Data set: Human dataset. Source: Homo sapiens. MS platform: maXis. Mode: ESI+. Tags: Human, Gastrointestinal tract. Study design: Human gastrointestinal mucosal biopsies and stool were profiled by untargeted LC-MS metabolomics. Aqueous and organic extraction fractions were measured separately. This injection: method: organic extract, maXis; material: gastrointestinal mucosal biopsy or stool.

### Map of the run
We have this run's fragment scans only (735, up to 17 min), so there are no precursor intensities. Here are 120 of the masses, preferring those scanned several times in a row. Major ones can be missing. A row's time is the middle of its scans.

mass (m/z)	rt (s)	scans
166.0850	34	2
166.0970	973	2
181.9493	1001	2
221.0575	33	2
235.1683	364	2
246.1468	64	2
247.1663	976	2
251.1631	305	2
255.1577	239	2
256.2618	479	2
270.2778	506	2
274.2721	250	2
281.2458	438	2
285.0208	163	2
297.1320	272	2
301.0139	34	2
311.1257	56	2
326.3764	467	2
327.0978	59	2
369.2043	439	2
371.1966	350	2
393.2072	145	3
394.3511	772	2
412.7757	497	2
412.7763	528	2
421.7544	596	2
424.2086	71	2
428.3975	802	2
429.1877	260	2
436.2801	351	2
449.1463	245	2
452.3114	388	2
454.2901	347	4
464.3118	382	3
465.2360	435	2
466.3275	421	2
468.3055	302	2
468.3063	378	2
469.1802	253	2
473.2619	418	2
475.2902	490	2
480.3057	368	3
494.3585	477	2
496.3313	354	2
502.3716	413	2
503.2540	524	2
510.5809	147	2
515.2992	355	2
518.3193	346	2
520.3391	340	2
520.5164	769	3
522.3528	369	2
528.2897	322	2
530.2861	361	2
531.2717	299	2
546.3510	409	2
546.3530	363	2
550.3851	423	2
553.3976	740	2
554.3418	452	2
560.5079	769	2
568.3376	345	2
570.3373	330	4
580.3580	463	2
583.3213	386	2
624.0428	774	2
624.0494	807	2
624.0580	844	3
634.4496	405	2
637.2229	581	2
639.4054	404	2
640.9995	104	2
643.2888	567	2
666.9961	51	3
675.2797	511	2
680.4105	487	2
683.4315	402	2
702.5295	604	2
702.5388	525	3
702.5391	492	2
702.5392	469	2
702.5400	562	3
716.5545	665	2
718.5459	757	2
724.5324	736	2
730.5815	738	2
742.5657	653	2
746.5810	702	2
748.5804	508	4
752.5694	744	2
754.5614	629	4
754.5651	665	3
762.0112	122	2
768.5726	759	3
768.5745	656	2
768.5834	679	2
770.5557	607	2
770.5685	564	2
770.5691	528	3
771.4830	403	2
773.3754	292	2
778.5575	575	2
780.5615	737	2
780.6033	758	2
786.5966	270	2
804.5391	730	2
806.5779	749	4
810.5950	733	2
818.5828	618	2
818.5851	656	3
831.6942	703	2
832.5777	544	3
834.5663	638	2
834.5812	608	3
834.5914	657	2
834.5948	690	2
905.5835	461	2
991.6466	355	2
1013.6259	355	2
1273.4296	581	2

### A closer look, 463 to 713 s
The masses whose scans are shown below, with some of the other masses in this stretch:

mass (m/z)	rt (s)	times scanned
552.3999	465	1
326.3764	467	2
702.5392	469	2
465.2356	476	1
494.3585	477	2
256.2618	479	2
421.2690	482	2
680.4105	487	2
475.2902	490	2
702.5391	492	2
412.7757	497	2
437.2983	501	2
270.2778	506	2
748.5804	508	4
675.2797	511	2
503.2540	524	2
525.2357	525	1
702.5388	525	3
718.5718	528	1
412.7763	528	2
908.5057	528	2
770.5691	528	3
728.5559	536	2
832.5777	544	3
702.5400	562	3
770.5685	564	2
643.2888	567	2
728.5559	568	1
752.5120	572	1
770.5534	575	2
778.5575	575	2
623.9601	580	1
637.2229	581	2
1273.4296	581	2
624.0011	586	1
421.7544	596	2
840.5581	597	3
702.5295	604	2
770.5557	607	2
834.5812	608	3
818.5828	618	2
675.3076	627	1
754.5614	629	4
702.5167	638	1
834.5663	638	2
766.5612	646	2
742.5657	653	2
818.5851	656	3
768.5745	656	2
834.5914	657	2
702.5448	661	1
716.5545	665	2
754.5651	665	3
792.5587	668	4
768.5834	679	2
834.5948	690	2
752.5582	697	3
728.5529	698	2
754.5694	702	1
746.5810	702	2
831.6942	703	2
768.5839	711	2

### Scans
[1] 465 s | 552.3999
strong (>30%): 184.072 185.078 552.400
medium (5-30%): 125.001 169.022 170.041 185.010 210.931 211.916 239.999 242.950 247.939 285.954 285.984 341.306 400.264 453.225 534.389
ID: Level 3: LPC 20:0 | C28H58NO7P | [M+H]+. Branching and the place of the chain on the backbone are not determined.
Peak assignments: m/z 552.400 C28H59NO7P+ precursor; m/z 534.389 C28H57NO6P+ loss of H2O; m/z 341.306 C21H41O3+; m/z 125.001 C2H6O4P+

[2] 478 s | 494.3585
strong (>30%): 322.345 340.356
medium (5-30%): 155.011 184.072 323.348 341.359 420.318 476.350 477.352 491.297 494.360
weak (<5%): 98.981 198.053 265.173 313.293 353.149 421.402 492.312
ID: Level 3: C25H52NO6P | [M+H]+ | LPE O-20:1 or isomer. Belongs to ether lysophosphatidylethanolamine.
Peak assignments: m/z 494.360 C25H53NO6P+ precursor; m/z 476.350 C25H51NO5P+ loss of H2O; m/z 340.356 C22H46NO+ loss of C3H7O5P; m/z 322.345 C22H44N+ loss of C3H9O6P

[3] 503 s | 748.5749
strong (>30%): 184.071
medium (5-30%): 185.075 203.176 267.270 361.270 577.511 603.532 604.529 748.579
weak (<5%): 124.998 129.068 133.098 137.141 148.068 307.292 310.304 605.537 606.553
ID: Probably PC 33:0, C41H82NO8P, as [M+H]+. Estimated probability 0.88.
Peak assignments: m/z 748.579 C41H83NO8P+ precursor; m/z 606.553 C35H77NO4P+ loss of C6H6O4; m/z 604.529 C38H70NO4+; m/z 603.532 C39H71O4+; m/z 361.270 C23H37O3+

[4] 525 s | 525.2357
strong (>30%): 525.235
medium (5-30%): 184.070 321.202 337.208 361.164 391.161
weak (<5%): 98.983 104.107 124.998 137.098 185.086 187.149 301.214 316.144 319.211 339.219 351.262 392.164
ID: Fragments with one fitting formula: 104.107 C5H14NO+. Possible markers: 104.107 (choline).

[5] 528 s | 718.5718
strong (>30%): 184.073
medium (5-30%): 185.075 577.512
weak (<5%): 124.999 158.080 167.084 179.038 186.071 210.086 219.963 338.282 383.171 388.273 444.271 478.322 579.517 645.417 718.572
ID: ether phosphatidylcholine; PC O-32:1; C40H80NO7P; [M+H]+.
Peak assignments: m/z 718.572 C40H81NO7P+ precursor; m/z 124.999 C2H6O4P+

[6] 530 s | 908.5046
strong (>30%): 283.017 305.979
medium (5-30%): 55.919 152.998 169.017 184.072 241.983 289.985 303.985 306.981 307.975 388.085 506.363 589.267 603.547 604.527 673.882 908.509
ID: Unassigned.

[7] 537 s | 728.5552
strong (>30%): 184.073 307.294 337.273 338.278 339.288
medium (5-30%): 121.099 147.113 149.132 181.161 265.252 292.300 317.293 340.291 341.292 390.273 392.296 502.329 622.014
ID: Composition C41H79NO7P+; not identified further. Estimated probability 0.98. Likely class: Glycerophospholipids.
Peak assignments: m/z 502.329 C26H49NO6P+; m/z 390.273 C20H41NO4P+; m/z 339.288 C21H39O3+; m/z 337.273 C21H37O3+; m/z 292.300 C20H38N+; m/z 265.252 C18H33O+; m/z 149.132 C11H17+

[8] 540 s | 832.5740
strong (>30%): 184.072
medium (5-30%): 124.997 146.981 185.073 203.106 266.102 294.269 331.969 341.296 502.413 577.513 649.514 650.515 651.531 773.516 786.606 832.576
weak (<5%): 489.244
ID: A weak lead: PC 40:7, C48H82NO8P, [M+H]+. Estimated probability 0.58.
Peak assignments: m/z 832.576 C48H83NO8P+ precursor; m/z 266.102 C13H16NO5+; m/z 203.106 C13H15O2+

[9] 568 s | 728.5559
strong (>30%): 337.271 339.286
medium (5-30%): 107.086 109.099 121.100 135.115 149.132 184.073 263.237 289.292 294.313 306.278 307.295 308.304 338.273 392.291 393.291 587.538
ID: Composition C41H79NO7P+; not identified further. Estimated probability 0.98. Likely class: Glycerophospholipids.
Peak assignments: m/z 587.538 C39H71O3+ loss of C2H8NO4P; m/z 339.286 C21H39O3+; m/z 337.271 C21H37O3+; m/z 306.278 C20H36NO+; m/z 294.313 C20H40N+; m/z 263.237 C18H31O+; m/z 149.132 C11H17+; m/z 135.115 C10H15+; m/z 121.100 C9H13+; m/z 107.086 C8H11+

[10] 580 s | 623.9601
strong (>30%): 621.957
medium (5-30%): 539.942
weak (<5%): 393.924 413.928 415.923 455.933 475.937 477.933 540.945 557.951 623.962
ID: Likely inorganic or metal-containing ion. Estimated probability 0.80.

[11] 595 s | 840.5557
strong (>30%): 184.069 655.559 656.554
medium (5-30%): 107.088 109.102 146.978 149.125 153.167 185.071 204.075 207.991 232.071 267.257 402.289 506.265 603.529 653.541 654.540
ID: Fragments with one fitting formula: 109.102 C8H13+.

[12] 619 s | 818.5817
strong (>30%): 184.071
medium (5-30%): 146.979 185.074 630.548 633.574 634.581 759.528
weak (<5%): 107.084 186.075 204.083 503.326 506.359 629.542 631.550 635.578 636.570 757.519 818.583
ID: Likely formula C44H84NO10P ([M+H]+, ion C44H85NO10P+). Estimated probability 0.85.

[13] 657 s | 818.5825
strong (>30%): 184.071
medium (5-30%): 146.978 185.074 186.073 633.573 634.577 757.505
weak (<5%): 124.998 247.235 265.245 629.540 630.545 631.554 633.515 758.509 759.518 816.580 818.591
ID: Best ion formula, uncertain: C44H85NO10P+. Estimated probability 0.89.
Peak assignments: m/z 818.591 C44H85NO10P+ precursor; m/z 630.545 C40H72NO4+; m/z 124.998 C2H6O4P+

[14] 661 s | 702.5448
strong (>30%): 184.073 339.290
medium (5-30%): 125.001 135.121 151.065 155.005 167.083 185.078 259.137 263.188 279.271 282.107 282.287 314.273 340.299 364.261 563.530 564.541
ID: Best ion formula, uncertain: C39H77NO7P+. This scan alone may not settle the call. Estimated probability 0.65.
Peak assignments: m/z 340.299 C24H38N+; m/z 339.290 C21H39O3+; m/z 282.107 C10H21NO6P+; m/z 167.083 C6H16O3P+; m/z 125.001 C2H6O4P+

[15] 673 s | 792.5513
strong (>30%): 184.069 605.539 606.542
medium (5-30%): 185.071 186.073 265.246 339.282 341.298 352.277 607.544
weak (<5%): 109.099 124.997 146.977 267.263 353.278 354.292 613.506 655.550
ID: Best ion formula, uncertain: C45H79NO8P+.
Peak assignments: m/z 606.542 C38H72NO4+ loss of C7H7O4P

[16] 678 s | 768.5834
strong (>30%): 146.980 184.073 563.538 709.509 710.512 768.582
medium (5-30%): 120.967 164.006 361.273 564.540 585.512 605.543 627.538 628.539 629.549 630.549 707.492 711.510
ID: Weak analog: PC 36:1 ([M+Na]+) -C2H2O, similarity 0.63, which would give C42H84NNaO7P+. Mass differences fit C3H9N to 709.509.

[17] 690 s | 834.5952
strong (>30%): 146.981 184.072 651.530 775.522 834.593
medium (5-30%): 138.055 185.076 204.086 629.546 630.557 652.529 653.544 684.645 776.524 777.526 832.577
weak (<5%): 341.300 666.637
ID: A weak lead: PC 40:6, C48H84NO8P, [M+H]+. This scan alone may not settle the call. Estimated probability 0.65.
Peak assignments: m/z 834.593 C48H85NO8P+ precursor; m/z 775.522 C45H76O8P+ loss of C3H9N; m/z 629.546 C41H73O4+; m/z 341.300 C21H41O3+; m/z 204.086 C8H14NO5+; m/z 138.055 C7H8NO2+

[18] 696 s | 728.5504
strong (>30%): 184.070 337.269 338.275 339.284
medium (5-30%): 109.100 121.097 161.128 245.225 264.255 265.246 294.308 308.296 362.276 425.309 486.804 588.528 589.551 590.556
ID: Composition C41H79NO7P+; not identified further. This scan alone may not settle the call.

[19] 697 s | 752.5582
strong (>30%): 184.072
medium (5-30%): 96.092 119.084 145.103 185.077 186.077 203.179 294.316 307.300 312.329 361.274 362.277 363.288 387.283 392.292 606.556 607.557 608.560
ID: Best ion formula, uncertain: C43H79NO7P+. Estimated probability 0.74. Likely class: Glycerophospholipids.
Peak assignments: m/z 608.560 C38H74NO4+ loss of C5H5O3P; m/z 363.288 C23H39O3+; m/z 362.277 C19H41NO3P+; m/z 361.274 C23H37O3+; m/z 307.300 C21H39O+; m/z 294.316 C20H40N+; m/z 203.179 C15H23+; m/z 119.084 C9H11+

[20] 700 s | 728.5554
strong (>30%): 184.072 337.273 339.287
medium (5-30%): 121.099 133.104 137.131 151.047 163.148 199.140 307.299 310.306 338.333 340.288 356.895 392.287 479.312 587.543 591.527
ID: Best ion formula, uncertain: C41H79NO7P+. Estimated probability 0.86. Likely class: Glycerophospholipids.
Peak assignments: m/z 479.312 C24H48O7P+; m/z 392.287 C20H43NO4P+; m/z 339.287 C21H39O3+; m/z 337.273 C21H37O3+; m/z 310.306 C20H40NO+; m/z 307.299 C21H39O+; m/z 163.148 C12H19+; m/z 137.131 C10H17+

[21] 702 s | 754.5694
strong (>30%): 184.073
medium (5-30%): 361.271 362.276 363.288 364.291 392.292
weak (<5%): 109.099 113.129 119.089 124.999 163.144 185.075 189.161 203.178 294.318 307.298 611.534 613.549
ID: Best ion formula, uncertain: C43H81NO7P+.
Peak assignments: m/z 613.549 C41H73O3+ loss of C2H8NO4P; m/z 363.288 C23H39O3+; m/z 361.271 C23H37O3+; m/z 307.298 C21H39O+; m/z 124.999 C2H6O4P+

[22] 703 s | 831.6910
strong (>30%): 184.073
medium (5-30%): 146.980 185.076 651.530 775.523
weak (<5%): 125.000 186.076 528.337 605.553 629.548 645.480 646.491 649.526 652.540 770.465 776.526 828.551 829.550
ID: Probably SM 42:1;O3, C47H95N2O7P, as [M+H]+. Estimated probability 0.74.
Peak assignments: m/z 651.530 C36H76O7P+ loss of C11H20N2; m/z 649.526 C35H74N2O6P+ loss of C12H22O

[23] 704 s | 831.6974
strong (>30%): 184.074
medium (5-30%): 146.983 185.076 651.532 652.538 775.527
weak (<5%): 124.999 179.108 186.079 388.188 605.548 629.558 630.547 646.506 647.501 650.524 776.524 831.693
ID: A weak lead: SM 42:1;O3, C47H95N2O7P, [M+H]+. This scan alone may not settle the call. Estimated probability 0.69.
Peak assignments: m/z 831.693 C47H96N2O7P+ precursor; m/z 651.532 C36H76O7P+ loss of C11H20N2; m/z 629.558 C38H78O4P+; m/z 146.983 C4H4O4P+

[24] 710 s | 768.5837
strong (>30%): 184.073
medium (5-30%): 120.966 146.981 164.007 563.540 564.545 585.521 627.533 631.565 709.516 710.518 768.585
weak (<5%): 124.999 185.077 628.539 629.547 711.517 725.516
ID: Probably PC O-36:4, C44H82NO7P, as [M+H]+. This scan alone may not settle the call. Estimated probability 0.70.
Peak assignments: m/z 768.585 C44H83NO7P+ precursor; m/z 709.516 C41H74O7P+ loss of C3H9N; m/z 631.565 C41H75O4+ loss of C3H8NO3P; m/z 627.533 C41H71O4+; m/z 585.521 C39H69O3+ loss of C5H14NO4P; m/z 563.540 C37H71O3+

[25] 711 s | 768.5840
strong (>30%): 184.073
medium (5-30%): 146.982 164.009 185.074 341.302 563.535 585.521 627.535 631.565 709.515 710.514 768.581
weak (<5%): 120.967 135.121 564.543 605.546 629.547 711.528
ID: A weak lead: PC O-36:4, C44H82NO7P, [M+H]+. This scan alone may not settle the call. Estimated probability 0.69.
Peak assignments: m/z 768.581 C44H83NO7P+ precursor; m/z 710.514 C40H73NO7P+ loss of C4H10; m/z 709.515 C41H74O7P+ loss of C3H9N; m/z 631.565 C41H75O4+ loss of C3H8NO3P; m/z 629.547 C41H73O4+ loss of C3H10NO3P; m/z 627.535 C41H71O4+; m/z 585.521 C39H69O3+ loss of C5H14NO4P; m/z 563.535 C37H71O3+; m/z 341.302 C21H41O3+; m/z 164.009 C4H7NO4P+

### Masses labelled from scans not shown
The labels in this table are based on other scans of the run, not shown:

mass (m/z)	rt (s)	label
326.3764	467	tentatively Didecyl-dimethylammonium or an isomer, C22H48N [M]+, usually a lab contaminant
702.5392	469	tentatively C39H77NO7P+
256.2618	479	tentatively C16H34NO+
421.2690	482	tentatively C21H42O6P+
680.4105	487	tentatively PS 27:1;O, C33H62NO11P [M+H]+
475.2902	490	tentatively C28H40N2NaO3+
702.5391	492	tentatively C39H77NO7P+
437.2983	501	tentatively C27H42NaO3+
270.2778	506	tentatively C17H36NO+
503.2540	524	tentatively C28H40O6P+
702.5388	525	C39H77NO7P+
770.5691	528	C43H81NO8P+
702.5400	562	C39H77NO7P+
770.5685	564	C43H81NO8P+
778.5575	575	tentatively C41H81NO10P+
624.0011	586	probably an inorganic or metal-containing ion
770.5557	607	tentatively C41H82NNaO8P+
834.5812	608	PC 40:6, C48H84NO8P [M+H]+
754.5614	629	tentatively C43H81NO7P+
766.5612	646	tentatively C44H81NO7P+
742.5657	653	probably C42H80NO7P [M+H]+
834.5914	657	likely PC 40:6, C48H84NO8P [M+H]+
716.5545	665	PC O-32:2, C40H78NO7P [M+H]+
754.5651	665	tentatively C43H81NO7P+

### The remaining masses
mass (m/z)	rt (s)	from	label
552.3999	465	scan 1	LPC 20:0, C28H58NO7P [M+H]+
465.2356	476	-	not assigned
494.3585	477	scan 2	tentatively LPE O-20:1 or an isomer, C25H52NO6P [M+H]+
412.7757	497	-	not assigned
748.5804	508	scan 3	likely PC 33:0, C41H82NO8P [M+H]+
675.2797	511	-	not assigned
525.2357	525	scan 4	not assigned
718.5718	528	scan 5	PC O-32:1, C40H80NO7P [M+H]+
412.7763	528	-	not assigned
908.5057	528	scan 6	not assigned
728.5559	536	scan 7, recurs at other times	C41H79NO7P+ (perhaps background, or a peak's tail)
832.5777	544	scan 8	tentatively PC 40:7, C48H82NO8P [M+H]+
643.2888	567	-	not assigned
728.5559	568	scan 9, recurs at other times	C41H79NO7P+ (perhaps background, or a peak's tail)
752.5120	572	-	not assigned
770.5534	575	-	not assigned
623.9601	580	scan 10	probably an inorganic or metal-containing ion
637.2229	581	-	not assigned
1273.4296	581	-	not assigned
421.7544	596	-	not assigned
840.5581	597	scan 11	not assigned
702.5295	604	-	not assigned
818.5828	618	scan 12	probably C44H84NO10P [M+H]+
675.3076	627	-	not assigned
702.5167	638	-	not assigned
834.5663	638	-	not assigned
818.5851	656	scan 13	tentatively C44H85NO10P+
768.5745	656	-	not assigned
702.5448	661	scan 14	tentatively C39H77NO7P+
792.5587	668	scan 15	tentatively C45H79NO8P+
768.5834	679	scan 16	not assigned
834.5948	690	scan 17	tentatively PC 40:6, C48H84NO8P [M+H]+
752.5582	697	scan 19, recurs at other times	tentatively C43H79NO7P+ (perhaps background, or a peak's tail)
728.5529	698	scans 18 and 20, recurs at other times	probably C41H79NO7P+ (perhaps background, or a peak's tail)
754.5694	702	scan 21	tentatively C43H81NO7P+
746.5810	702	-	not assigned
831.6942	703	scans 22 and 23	likely SM 42:1;O3, C47H95N2O7P [M+H]+
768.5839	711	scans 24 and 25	likely PC O-36:4, C44H82NO7P [M+H]+